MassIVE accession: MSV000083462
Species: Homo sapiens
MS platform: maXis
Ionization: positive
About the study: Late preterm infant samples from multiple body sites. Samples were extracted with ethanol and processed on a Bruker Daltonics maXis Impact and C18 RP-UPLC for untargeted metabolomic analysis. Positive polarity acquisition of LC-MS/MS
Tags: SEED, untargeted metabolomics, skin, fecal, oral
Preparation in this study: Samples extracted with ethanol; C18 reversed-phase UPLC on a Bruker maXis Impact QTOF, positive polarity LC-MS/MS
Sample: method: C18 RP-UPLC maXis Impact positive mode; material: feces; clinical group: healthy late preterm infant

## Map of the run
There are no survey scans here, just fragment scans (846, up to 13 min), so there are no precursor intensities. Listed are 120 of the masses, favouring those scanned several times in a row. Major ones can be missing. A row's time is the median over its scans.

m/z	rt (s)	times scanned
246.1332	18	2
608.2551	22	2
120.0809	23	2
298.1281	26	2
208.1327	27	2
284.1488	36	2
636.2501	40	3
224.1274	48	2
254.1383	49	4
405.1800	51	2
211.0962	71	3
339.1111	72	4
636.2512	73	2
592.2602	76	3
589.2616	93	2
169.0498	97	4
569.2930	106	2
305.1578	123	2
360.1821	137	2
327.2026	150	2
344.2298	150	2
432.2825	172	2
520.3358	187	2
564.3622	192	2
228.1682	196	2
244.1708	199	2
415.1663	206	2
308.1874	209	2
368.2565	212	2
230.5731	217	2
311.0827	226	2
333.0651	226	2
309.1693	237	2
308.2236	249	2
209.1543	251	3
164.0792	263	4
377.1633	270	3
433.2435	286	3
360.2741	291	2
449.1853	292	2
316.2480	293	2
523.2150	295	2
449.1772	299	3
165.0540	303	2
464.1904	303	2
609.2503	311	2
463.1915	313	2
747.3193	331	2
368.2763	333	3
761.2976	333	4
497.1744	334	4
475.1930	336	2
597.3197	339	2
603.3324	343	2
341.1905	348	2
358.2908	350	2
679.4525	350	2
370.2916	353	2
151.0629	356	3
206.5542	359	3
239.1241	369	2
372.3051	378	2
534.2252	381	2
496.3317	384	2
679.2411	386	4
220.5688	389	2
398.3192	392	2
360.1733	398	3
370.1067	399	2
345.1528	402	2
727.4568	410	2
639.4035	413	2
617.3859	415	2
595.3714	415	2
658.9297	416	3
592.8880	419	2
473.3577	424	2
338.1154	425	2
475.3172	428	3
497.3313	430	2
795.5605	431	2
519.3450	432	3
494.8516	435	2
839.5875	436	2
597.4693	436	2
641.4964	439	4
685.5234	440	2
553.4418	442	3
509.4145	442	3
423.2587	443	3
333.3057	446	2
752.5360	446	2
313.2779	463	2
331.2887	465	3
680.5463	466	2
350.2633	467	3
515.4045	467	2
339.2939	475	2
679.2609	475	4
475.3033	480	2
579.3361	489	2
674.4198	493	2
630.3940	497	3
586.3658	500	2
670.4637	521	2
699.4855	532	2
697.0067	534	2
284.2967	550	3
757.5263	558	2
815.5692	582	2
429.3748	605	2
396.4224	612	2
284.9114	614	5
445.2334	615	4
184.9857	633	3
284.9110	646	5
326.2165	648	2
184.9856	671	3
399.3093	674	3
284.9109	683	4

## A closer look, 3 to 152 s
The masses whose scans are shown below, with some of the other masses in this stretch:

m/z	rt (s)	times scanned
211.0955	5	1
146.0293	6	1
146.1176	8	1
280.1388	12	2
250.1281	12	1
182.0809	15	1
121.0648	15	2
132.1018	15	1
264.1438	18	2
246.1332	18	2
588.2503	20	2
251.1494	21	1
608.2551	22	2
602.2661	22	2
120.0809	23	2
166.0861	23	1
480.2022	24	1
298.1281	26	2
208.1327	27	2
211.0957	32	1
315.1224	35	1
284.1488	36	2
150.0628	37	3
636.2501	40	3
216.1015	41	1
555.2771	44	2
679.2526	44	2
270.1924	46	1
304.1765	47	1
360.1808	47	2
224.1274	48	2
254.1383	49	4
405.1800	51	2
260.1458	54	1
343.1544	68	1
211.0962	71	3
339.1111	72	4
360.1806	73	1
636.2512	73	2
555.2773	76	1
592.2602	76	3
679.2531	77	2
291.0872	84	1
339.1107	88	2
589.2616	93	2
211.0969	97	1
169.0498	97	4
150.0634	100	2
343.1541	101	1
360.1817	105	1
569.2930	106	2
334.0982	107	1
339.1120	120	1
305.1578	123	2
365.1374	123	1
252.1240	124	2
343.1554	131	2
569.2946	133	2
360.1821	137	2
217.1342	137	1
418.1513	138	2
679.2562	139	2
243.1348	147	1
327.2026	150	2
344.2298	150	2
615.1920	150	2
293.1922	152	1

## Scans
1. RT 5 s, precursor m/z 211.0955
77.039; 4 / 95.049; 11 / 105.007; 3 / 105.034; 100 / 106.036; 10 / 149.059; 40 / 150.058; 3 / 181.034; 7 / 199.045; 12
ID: [M+H]+ of C11H14O4, probably 2-(2-Hydroxyethoxy)ethyl benzoate, O=C(OCCOCCO)c1ccccc1. Class: Benzene and substituted derivatives.
Peaks: 95.049: C6H7O+ | 105.034: C7H5O+ benzoyl | 149.059: C9H9O2+
Chance of each structure for C11H14O4 [M+H]+: 2-(2-Hydroxyethoxy)ethyl benzoate, O=C(OCCOCCO)c1ccccc1 (0.74) | not listed (0.26)

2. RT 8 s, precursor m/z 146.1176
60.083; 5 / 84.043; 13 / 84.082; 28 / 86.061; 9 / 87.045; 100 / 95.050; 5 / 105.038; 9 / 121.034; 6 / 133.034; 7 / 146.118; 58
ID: [M]+ of C7H16NO2; best candidate, uncertain: Acetylcholine, CC(=O)OCC[N+](C)(C)C.
Peaks: 60.083: C3H10N+ | 84.043: C4H6NO+ | 84.082: C5H10N+ | 86.061: C4H8NO+ | 87.045: C4H7O2+ | 146.118: C7H16NO2+ precursor
Chance of each structure for C7H16NO2 [M]+: Acetylcholine, CC(=O)OCC[N+](C)(C)C (0.54) | Deoxycarnitine, C[N+](C)(C)CCCC(=O)O (0.09) | not listed (0.37)

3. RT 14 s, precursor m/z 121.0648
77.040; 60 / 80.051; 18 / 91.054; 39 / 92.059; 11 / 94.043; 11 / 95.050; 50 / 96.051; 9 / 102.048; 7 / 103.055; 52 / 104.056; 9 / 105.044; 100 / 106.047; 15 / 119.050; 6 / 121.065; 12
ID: The ion is C8H9O+.
Peaks: 77.040: C6H5+ | 91.054: C7H7+ | 95.050: C6H7O+ | 103.055: C8H7+ | 121.065: C8H9O+ precursor

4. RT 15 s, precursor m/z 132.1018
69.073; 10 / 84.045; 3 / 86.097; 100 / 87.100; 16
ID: [M+H]+ of C6H13NO2; a weak lead is Leucine, CC(C)CC(N)C(=O)O or something close to it. Class: Carboxylic acids and derivatives.
Peaks: 86.097: C5H12N+

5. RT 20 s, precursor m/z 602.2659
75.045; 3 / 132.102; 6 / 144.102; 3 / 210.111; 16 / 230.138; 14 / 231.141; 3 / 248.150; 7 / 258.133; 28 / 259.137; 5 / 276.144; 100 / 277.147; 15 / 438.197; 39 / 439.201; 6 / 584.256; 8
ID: Ion C24H44NO16+, likely [M+H]+ of C24H43NO16; structure open.
Peaks: 132.102: C6H14NO2+ | 210.111: C11H16NO3+ | 230.138: C11H20NO4+ | 248.150: C11H22NO5+ | 258.133: C12H20NO5+ | 276.144: C12H22NO6+ | 438.197: C18H32NO11+ | 584.256: C24H42NO15+

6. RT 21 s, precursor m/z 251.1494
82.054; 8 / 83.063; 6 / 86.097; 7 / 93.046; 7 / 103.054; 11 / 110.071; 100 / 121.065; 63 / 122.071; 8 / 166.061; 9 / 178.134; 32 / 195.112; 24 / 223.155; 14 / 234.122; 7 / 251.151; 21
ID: Ion formula probably C12H19N4O2+. Class: Carboxylic acids and derivatives.
Peaks: 86.097: C5H12N+ | 93.046: C5H5N2+ | 103.054: C8H7+ | 110.071: C5H8N3+ | 121.065: C8H9O+ | 166.061: C7H8N3O2+ | 178.134: C10H16N3+ | 195.112: C10H15N2O2+ | 223.155: C11H19N4O+ | 234.122: C12H16N3O2+ | 251.151: C12H19N4O2+ precursor
Chance of each structure: Histidinyl-Isoleucine, CCC(C)C(NC(=O)C(N)Cc1c[nH]cn1)C(=O)O as [M+H-H2O]+ (0.06) | Cyclo(histidyl-leucyl), CC(C)CC1NC(=O)C(Cc2cnc[nH]2)NC1=O as [M+H]+ (0.05) | not listed (0.89)

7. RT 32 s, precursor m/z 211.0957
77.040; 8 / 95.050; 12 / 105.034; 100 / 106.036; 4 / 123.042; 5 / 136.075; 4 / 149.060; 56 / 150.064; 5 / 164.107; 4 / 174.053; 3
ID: [M+H]+ of C11H14O4, probably 2-(2-Hydroxyethoxy)ethyl benzoate, O=C(OCCOCCO)c1ccccc1. Class: Benzene and substituted derivatives.
Peaks: 77.040: C6H5+ phenyl | 95.050: C6H7O+ | 105.034: C7H5O+ benzoyl | 149.060: C9H9O2+
Chance of each structure for C11H14O4 [M+H]+: 2-(2-Hydroxyethoxy)ethyl benzoate, O=C(OCCOCCO)c1ccccc1 (0.74) | not listed (0.26)

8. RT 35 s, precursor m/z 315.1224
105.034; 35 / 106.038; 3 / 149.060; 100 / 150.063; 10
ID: [M+H]+ of C18H18O5; best candidate, uncertain: Diethylene glycol dibenzoate, O=C(OCCOCCOC(=O)c1ccccc1)c1ccccc1.
Peaks: 105.034: C7H5O+ | 149.060: C9H9O2+
Chance of each structure for C18H18O5 [M+H]+: Diethylene glycol dibenzoate, O=C(OCCOCCOC(=O)c1ccccc1)c1ccccc1 (0.56) | not listed (0.44)

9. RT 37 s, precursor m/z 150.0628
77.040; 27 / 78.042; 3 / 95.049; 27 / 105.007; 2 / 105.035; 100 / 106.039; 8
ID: The ion is C9H9O2+. The selected precursor is its M+1 isotope peak.

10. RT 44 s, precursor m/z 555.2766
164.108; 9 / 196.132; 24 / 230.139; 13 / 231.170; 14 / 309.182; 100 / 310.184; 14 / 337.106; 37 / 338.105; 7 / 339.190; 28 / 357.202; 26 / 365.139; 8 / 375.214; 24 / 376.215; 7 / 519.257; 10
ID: Ion formula probably C23H43N2O13+. A better scan would help confirm this.
Peaks: 164.108: C10H14NO+ | 196.132: C11H18NO2+ | 230.139: C11H20NO4+ | 231.170: C11H23N2O3+ | 337.106: C8H21N2O12+ | 338.105: C12H20NO10+ | 357.202: C17H29N2O6+ | 365.139: C10H25N2O12+ | 375.214: C17H31N2O7+ | 519.257: C23H39N2O11+

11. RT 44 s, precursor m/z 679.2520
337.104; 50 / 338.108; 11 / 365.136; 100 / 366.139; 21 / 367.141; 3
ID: Tentative formulas, best first: C40H39O10+ 0.18. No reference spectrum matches.

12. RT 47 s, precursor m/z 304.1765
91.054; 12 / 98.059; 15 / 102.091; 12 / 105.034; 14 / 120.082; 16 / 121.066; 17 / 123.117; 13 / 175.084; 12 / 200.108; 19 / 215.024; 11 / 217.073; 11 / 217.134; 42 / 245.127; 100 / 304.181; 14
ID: Likely N=C(N)NCCCC1NC(=O)C(Cc2ccccc2)NC1=O or a close isomer (C15H21N5O2, [M+H]+). Class: Carboxylic acids and derivatives.
Peaks: 91.054: C7H7+ | 102.091: C5H12NO+ | 105.034: C7H5O+ | 120.082: C8H10N+ | 121.066: C8H9O+ | 123.117: C9H15+ | 200.108: C13H14NO+ | 217.073: C10H9N4O2+ | 217.134: C13H17N2O+ | 245.127: C14H17N2O2+

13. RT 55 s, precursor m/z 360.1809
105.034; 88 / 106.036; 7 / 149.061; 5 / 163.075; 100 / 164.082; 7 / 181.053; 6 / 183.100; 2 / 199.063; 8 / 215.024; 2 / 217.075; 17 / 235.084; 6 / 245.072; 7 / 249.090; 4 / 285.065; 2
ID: Ion C20H26NO5+, likely [M+NH4]+ of C20H22O5; structure open. Class: Benzene and substituted derivatives.
Peaks: 105.034: C7H5O+ | 149.061: C9H9O2+ | 163.075: C10H11O2+ | 249.090: C17H13O2+

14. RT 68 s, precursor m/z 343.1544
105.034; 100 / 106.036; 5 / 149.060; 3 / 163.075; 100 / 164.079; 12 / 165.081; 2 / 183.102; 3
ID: [M+H]+ of C20H22O5; best candidate, uncertain: Di(propylene glycol) dibenzoate, CC(COCC(C)OC(=O)c1ccccc1)OC(=O)c1ccccc1. Class: Benzene and substituted derivatives.
Peaks: 105.034: C7H5O+ | 163.075: C10H11O2+
Chance of each structure for C20H22O5 [M+H]+: Di(propylene glycol) dibenzoate, CC(COCC(C)OC(=O)c1ccccc1)OC(=O)c1ccccc1 (0.61) | 2-(2-benzoyloxypropoxy)propyl benzoate, CC(COC(=O)c1ccccc1)OCC(C)OC(=O)c1ccccc1 (0.11) | 3-(3-benzoyloxypropoxy)propyl benzoate, O=C(OCCCOCCCOC(=O)c1ccccc1)c1ccccc1 (0.10) | 2-(1-benzoyloxypropan-2-yloxy)propyl benzoate, CC(COC(=O)c1ccccc1)OC(C)COC(=O)c1ccccc1 (0.09) | not listed (0.09)

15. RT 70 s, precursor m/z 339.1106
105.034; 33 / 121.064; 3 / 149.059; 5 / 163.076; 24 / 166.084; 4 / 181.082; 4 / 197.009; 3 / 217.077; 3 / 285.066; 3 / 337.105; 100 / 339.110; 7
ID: [M+Na]+ of C18H18O5, probably Diethylene glycol dibenzoate, O=C(OCCOCCOC(=O)c1ccccc1)c1ccccc1. The selected precursor is its M+2 isotope peak.

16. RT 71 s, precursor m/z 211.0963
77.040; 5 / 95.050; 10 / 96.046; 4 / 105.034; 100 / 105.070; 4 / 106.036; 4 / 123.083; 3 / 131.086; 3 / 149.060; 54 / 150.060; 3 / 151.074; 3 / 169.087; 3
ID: [M+H]+ of C11H14O4, probably 2-(2-Hydroxyethoxy)ethyl benzoate, O=C(OCCOCCO)c1ccccc1. Class: Benzene and substituted derivatives.
Peaks: 77.040: C6H5+ phenyl | 95.050: C6H7O+ | 105.034: C7H5O+ benzoyl | 105.070: C8H9+ | 149.060: C9H9O2+
Chance of each structure for C11H14O4 [M+H]+: 2-(2-Hydroxyethoxy)ethyl benzoate, O=C(OCCOCCO)c1ccccc1 (0.74) | not listed (0.26)

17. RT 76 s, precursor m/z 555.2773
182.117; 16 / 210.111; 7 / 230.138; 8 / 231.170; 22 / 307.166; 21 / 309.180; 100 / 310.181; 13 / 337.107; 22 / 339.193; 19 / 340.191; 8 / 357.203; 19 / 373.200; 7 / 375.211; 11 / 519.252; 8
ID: Neutral losses: C6H12O6 to 375.211, C12H20O10 to 231.170. Formula: undetermined. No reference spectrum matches.

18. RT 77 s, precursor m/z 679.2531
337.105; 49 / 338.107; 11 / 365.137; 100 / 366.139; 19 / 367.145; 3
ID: Tentative formulas, best first: C40H39O10+ 0.14. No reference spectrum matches.

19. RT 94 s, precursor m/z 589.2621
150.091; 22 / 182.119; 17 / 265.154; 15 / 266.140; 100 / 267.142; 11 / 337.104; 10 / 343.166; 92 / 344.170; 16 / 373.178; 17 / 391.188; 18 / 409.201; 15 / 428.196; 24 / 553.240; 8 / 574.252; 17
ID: Neutral losses: C6H12O6 to 409.201, C12H20O10 to 265.154. Tentative formulas, best first: C26H41N2O13+ 0.15; C26H42ClN4O9+ 0.08. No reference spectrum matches.

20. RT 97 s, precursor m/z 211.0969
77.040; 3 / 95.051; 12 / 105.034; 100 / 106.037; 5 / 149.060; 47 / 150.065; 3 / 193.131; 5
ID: [M+H]+ of C11H14O4, probably 2-(2-Hydroxyethoxy)ethyl benzoate, O=C(OCCOCCO)c1ccccc1. Class: Benzene and substituted derivatives.
Peaks: 105.034: C7H5O+ benzoyl | 149.060: C9H9O2+
Chance of each structure for C11H14O4 [M+H]+: 2-(2-Hydroxyethoxy)ethyl benzoate, O=C(OCCOCCO)c1ccccc1 (0.75) | not listed (0.25)

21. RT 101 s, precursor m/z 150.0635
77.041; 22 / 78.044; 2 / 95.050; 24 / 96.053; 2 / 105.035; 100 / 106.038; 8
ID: The ion is C9H9O2+. The selected precursor is its M+1 isotope peak.

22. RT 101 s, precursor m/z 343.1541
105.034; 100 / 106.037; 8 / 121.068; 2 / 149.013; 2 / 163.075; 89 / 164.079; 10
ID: [M+H]+ of C20H22O5; best candidate, uncertain: Di(propylene glycol) dibenzoate, CC(COCC(C)OC(=O)c1ccccc1)OC(=O)c1ccccc1. Class: Benzene and substituted derivatives.
Peaks: 105.034: C7H5O+ | 163.075: C10H11O2+
Chance of each structure for C20H22O5 [M+H]+: Di(propylene glycol) dibenzoate, CC(COCC(C)OC(=O)c1ccccc1)OC(=O)c1ccccc1 (0.61) | 2-(2-benzoyloxypropoxy)propyl benzoate, CC(COC(=O)c1ccccc1)OCC(C)OC(=O)c1ccccc1 (0.11) | 3-(3-benzoyloxypropoxy)propyl benzoate, O=C(OCCCOCCCOC(=O)c1ccccc1)c1ccccc1 (0.10) | 2-(1-benzoyloxypropan-2-yloxy)propyl benzoate, CC(COC(=O)c1ccccc1)OC(C)COC(=O)c1ccccc1 (0.09) | not listed (0.09)

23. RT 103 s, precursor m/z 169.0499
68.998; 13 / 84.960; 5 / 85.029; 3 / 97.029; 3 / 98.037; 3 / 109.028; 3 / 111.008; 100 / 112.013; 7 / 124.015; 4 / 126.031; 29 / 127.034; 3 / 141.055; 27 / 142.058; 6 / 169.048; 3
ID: [M+H]+ of C8H8O4; best candidate, uncertain: 2,6-Dimethoxyquinone, COC1=CC(=O)C=C(OC)C1=O. Class: Organooxygen compounds.
Peaks: 68.998: C3HO2+ | 111.008: C5H3O3+ | 141.055: C7H9O3+ | 169.048: C8H9O4+ precursor
Chance of each structure for C8H8O4 [M+H]+: 2,6-Dimethoxyquinone, COC1=CC(=O)C=C(OC)C1=O (0.60) | 2,5-Dimethoxy-1,4-benzoquinone, COC1=CC(=O)C(OC)=CC1=O (0.14) | 4,5-dimethoxycyclohexa-3,5-diene-1,2-dione, COC1=CC(=O)C(=O)C=C1OC (0.05) | 3,5-dimethoxycyclohexa-3,5-diene-1,2-dione, COC1=CC(=O)C(=O)C(OC)=C1 (0.04) | not listed (0.17)

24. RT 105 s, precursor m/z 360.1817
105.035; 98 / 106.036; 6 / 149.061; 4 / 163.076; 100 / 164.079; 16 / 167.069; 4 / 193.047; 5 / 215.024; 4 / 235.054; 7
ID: [M+NH4]+ of C20H22O5; best candidate, uncertain: Di(propylene glycol) dibenzoate, CC(COCC(C)OC(=O)c1ccccc1)OC(=O)c1ccccc1. Class: Benzene and substituted derivatives.
Peaks: 105.035: C7H5O+ | 163.076: C10H11O2+ | 167.069: C9H11O3+ | 193.047: C10H9O4+
Chance of each structure for C20H22O5 [M+NH4]+: Di(propylene glycol) dibenzoate, CC(COCC(C)OC(=O)c1ccccc1)OC(=O)c1ccccc1 (0.62) | 2-(2-benzoyloxypropoxy)propyl benzoate, CC(COC(=O)c1ccccc1)OCC(C)OC(=O)c1ccccc1 (0.14) | 2-(1-benzoyloxypropan-2-yloxy)propyl benzoate, CC(COC(=O)c1ccccc1)OC(C)COC(=O)c1ccccc1 (0.06) | 3-(3-benzoyloxypropoxy)propyl benzoate, O=C(OCCCOCCCOC(=O)c1ccccc1)c1ccccc1 (0.04) | not listed (0.14)

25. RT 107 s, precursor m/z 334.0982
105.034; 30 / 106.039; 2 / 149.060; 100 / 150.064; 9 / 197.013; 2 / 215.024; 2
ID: Formula: undetermined. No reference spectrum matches.

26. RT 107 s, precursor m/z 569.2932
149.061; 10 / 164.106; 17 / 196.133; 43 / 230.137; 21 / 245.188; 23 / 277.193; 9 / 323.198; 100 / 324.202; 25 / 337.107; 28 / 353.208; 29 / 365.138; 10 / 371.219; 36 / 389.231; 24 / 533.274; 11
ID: Neutral losses: 2 H2O to 533.274, C6H12O6 to 389.231, C12H20O10 to 245.188. Formula: undetermined. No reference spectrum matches.

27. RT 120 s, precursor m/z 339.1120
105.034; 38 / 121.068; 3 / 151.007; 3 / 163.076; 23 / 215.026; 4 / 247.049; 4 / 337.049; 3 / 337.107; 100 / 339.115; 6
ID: [M+Na]+ of C18H18O5, probably Diethylene glycol dibenzoate, O=C(OCCOCCOC(=O)c1ccccc1)c1ccccc1. The selected precursor is its M+2 isotope peak.

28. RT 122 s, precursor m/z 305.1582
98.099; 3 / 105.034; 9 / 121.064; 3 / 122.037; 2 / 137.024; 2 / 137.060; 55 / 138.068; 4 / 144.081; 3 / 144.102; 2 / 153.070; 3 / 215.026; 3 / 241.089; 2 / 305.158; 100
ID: [M+Na]+ of C12H26O7, probably Hexaethylene glycol, OCCOCCOCCOCCOCCOCCO. This ion alone may not settle the call.
Peaks: 105.034: C7H5O+ | 137.060: C8H9O2+ | 305.158: C12H26NaO7+ precursor

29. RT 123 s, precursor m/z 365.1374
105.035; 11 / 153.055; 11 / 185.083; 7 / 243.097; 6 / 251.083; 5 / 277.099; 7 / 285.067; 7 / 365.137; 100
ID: Ion formula probably C20H22NaO5+. A better scan would help confirm this.
Peaks: 105.035: C7H5O+ | 153.055: C8H9O3+ | 185.083: C9H13O4+ | 243.097: C13H16NaO3+ | 365.137: C20H22NaO5+ precursor
Chance of each structure for C20H22O5 [M+Na]+: 3-(3-benzoyloxypropoxy)propyl benzoate, O=C(OCCCOCCCOC(=O)c1ccccc1)c1ccccc1 (0.10) | not listed (0.90)

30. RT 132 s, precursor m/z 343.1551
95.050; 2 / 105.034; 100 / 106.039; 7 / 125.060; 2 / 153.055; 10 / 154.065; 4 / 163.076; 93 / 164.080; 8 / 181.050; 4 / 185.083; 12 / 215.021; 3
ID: [M+H]+ of C20H22O5; best candidate, uncertain: Di(propylene glycol) dibenzoate, CC(COCC(C)OC(=O)c1ccccc1)OC(=O)c1ccccc1. Class: Benzene and substituted derivatives.
Peaks: 105.034: C7H5O+ | 153.055: C8H9O3+ | 163.076: C10H11O2+ | 185.083: C9H13O4+
Chance of each structure for C20H22O5 [M+H]+: Di(propylene glycol) dibenzoate, CC(COCC(C)OC(=O)c1ccccc1)OC(=O)c1ccccc1 (0.60) | 2-(2-benzoyloxypropoxy)propyl benzoate, CC(COC(=O)c1ccccc1)OCC(C)OC(=O)c1ccccc1 (0.11) | 3-(3-benzoyloxypropoxy)propyl benzoate, O=C(OCCCOCCCOC(=O)c1ccccc1)c1ccccc1 (0.10) | 2-(1-benzoyloxypropan-2-yloxy)propyl benzoate, CC(COC(=O)c1ccccc1)OC(C)COC(=O)c1ccccc1 (0.09) | not listed (0.10)

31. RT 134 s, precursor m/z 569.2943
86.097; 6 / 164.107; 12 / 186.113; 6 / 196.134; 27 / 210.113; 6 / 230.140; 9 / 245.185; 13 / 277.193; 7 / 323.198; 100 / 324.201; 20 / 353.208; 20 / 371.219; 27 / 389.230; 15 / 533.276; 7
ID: Neutral losses: C6H12O6 to 389.230, C12H20O10 to 245.185. By mass alone: 86.097 C5H12N+. Formula: undetermined. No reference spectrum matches.

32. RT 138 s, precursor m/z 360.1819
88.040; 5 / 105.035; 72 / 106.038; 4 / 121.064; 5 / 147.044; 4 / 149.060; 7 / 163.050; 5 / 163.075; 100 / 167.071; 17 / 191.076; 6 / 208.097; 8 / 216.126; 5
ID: [M+NH4]+ of C20H22O5; best candidate, uncertain: Di(propylene glycol) dibenzoate, CC(COCC(C)OC(=O)c1ccccc1)OC(=O)c1ccccc1. Class: Benzene and substituted derivatives.
Peaks: 105.035: C7H5O+ | 121.064: C8H9O+ | 147.044: C9H7O2+ | 149.060: C9H9O2+ | 163.075: C10H11O2+ | 167.071: C9H11O3+ | 208.097: C11H14NO3+ | 216.126: C10H18NO4+
Chance of each structure for C20H22O5 [M+NH4]+: Di(propylene glycol) dibenzoate, CC(COCC(C)OC(=O)c1ccccc1)OC(=O)c1ccccc1 (0.60) | 2-(2-benzoyloxypropoxy)propyl benzoate, CC(COC(=O)c1ccccc1)OCC(C)OC(=O)c1ccccc1 (0.14) | 2-(1-benzoyloxypropan-2-yloxy)propyl benzoate, CC(COC(=O)c1ccccc1)OC(C)COC(=O)c1ccccc1 (0.06) | 3-(3-benzoyloxypropoxy)propyl benzoate, O=C(OCCCOCCCOC(=O)c1ccccc1)c1ccccc1 (0.04) | not listed (0.16)

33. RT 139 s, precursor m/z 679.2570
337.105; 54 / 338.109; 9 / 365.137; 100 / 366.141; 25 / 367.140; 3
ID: Tentative formulas, best first: C33H43O15+ 0.25; C28H43N2O17+ 0.11. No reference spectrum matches.

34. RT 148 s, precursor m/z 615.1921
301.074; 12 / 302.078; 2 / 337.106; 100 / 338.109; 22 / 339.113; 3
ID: Ion formula probably C26H40NaO11S2+. This ion alone may not settle the call.

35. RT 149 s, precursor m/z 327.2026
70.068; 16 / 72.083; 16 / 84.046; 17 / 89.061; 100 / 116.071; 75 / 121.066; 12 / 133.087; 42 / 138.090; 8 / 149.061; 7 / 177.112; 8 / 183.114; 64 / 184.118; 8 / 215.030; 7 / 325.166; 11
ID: [M+H]+ of C14H30O8, probably heptaethylene glycol, OCCOCCOCCOCCOCCOCCOCCO. Much of the strong signal is not assigned to this ion.

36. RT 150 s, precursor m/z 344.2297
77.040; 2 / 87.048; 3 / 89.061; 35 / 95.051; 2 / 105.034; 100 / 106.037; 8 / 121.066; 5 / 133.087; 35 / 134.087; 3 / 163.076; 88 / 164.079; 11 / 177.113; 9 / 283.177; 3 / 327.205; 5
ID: Appears at about the same time as scan 35, and together they fit one molecule, C14H30O8, as [M+H]+ there and [M+NH4]+ here. [M+NH4]+ of C14H30O8, probably heptaethylene glycol, OCCOCCOCCOCCOCCOCCOCCO. Class: Organooxygen compounds.
Peaks: 89.061: C4H9O2+ | 105.034: C7H5O+ | 121.066: C8H9O+ | 133.087: C6H13O3+ | 163.076: C10H11O2+ | 177.113: C8H17O4+ | 327.205: C14H31O8+
Chance of each structure for C14H30O8 [M+NH4]+: heptaethylene glycol, OCCOCCOCCOCCOCCOCCOCCO (0.88) | not listed (0.12)

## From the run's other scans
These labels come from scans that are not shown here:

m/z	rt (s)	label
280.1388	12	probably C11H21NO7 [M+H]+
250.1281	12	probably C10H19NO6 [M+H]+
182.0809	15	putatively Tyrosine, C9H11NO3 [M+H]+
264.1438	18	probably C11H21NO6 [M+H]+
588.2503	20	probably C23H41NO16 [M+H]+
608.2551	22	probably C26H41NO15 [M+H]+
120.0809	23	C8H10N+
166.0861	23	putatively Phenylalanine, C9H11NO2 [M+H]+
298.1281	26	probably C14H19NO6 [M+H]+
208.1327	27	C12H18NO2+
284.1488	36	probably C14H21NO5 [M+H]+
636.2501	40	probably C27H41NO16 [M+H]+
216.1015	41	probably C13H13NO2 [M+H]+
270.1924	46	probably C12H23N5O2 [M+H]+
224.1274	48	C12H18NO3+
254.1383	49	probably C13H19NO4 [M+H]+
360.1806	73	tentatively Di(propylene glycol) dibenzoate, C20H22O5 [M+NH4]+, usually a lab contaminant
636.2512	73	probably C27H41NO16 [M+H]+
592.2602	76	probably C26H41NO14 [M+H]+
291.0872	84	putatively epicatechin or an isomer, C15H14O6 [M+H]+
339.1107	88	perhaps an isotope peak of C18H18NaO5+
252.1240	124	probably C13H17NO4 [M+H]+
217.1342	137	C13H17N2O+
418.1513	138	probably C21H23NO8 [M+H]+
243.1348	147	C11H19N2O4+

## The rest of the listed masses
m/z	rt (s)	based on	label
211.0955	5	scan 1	likely 2-(2-Hydroxyethoxy)ethyl benzoate, C11H14O4 [M+H]+, usually a lab contaminant
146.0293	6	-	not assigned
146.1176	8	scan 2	tentatively Acetylcholine, C7H16NO2 [M]+
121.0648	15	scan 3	C8H9O+
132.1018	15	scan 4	tentatively Leucine or an isomer, C6H13NO2 [M+H]+
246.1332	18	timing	probably [M+H-H2O]+ of the molecule that gives 264.1438 (C11H21NO6)
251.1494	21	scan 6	tentatively C12H19N4O2+
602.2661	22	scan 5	probably C24H43NO16 [M+H]+
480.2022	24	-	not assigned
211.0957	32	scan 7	likely 2-(2-Hydroxyethoxy)ethyl benzoate, C11H14O4 [M+H]+, usually a lab contaminant
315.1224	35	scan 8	tentatively Diethylene glycol dibenzoate, C18H18O5 [M+H]+, usually a lab contaminant
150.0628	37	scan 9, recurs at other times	perhaps an isotope peak of C9H9O2+ (perhaps background, or a peak's tail)
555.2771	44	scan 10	tentatively C23H43N2O13+
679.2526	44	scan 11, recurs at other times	not assigned (perhaps background, or a peak's tail)
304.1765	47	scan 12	likely N=C(N)NCCCC1NC(=O)C(Cc2ccccc2)NC1=O or an isomer, C15H21N5O2 [M+H]+
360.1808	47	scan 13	probably C20H22O5 [M+NH4]+
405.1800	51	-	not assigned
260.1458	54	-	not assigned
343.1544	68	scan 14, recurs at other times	tentatively Di(propylene glycol) dibenzoate, C20H22O5 [M+H]+, usually a lab contaminant (perhaps background, or a peak's tail)
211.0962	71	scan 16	likely 2-(2-Hydroxyethoxy)ethyl benzoate, C11H14O4 [M+H]+, usually a lab contaminant
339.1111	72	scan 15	perhaps an isotope peak of C18H18NaO5+
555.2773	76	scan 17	not assigned
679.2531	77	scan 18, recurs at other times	not assigned (perhaps background, or a peak's tail)
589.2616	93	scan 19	not assigned
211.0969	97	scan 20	likely 2-(2-Hydroxyethoxy)ethyl benzoate, C11H14O4 [M+H]+, usually a lab contaminant
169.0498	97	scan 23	tentatively 2,6-Dimethoxyquinone, C8H8O4 [M+H]+
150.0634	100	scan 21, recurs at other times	perhaps an isotope peak of C9H9O2+ (perhaps background, or a peak's tail)
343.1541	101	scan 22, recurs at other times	tentatively Di(propylene glycol) dibenzoate, C20H22O5 [M+H]+, usually a lab contaminant (perhaps background, or a peak's tail)
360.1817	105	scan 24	tentatively Di(propylene glycol) dibenzoate, C20H22O5 [M+NH4]+, usually a lab contaminant
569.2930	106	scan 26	not assigned
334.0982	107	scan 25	not assigned
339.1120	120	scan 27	perhaps an isotope peak of C18H18NaO5+
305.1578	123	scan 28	likely Hexaethylene glycol, C12H26O7 [M+Na]+, usually a lab contaminant
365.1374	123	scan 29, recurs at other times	tentatively C20H22NaO5+ (perhaps background, or a peak's tail)
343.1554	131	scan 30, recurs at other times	tentatively Di(propylene glycol) dibenzoate, C20H22O5 [M+H]+, usually a lab contaminant (perhaps background, or a peak's tail)
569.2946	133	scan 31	not assigned
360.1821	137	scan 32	tentatively Di(propylene glycol) dibenzoate, C20H22O5 [M+NH4]+, usually a lab contaminant
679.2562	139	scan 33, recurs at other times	not assigned (perhaps background, or a peak's tail)
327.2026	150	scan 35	likely heptaethylene glycol, C14H30O8 [M+H]+ (the spectrum may be mixed), usually a lab contaminant
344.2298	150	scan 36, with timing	probably [M+NH4]+ of the molecule that gives 327.2026 (likely heptaethylene glycol), usually a lab contaminant
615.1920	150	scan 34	tentatively C26H40NaO11S2+
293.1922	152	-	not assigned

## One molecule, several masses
- At 18 s, 2 masses probably come from one molecule, C11H21NO6: 264.1438 [M+H]+ and 246.1332 [M+H-H2O]+.
- At 150 s, 2 masses probably come from one molecule, likely heptaethylene glycol (C14H30O8), usually a lab contaminant: 327.2026 [M+H]+ and 344.2298 [M+NH4]+.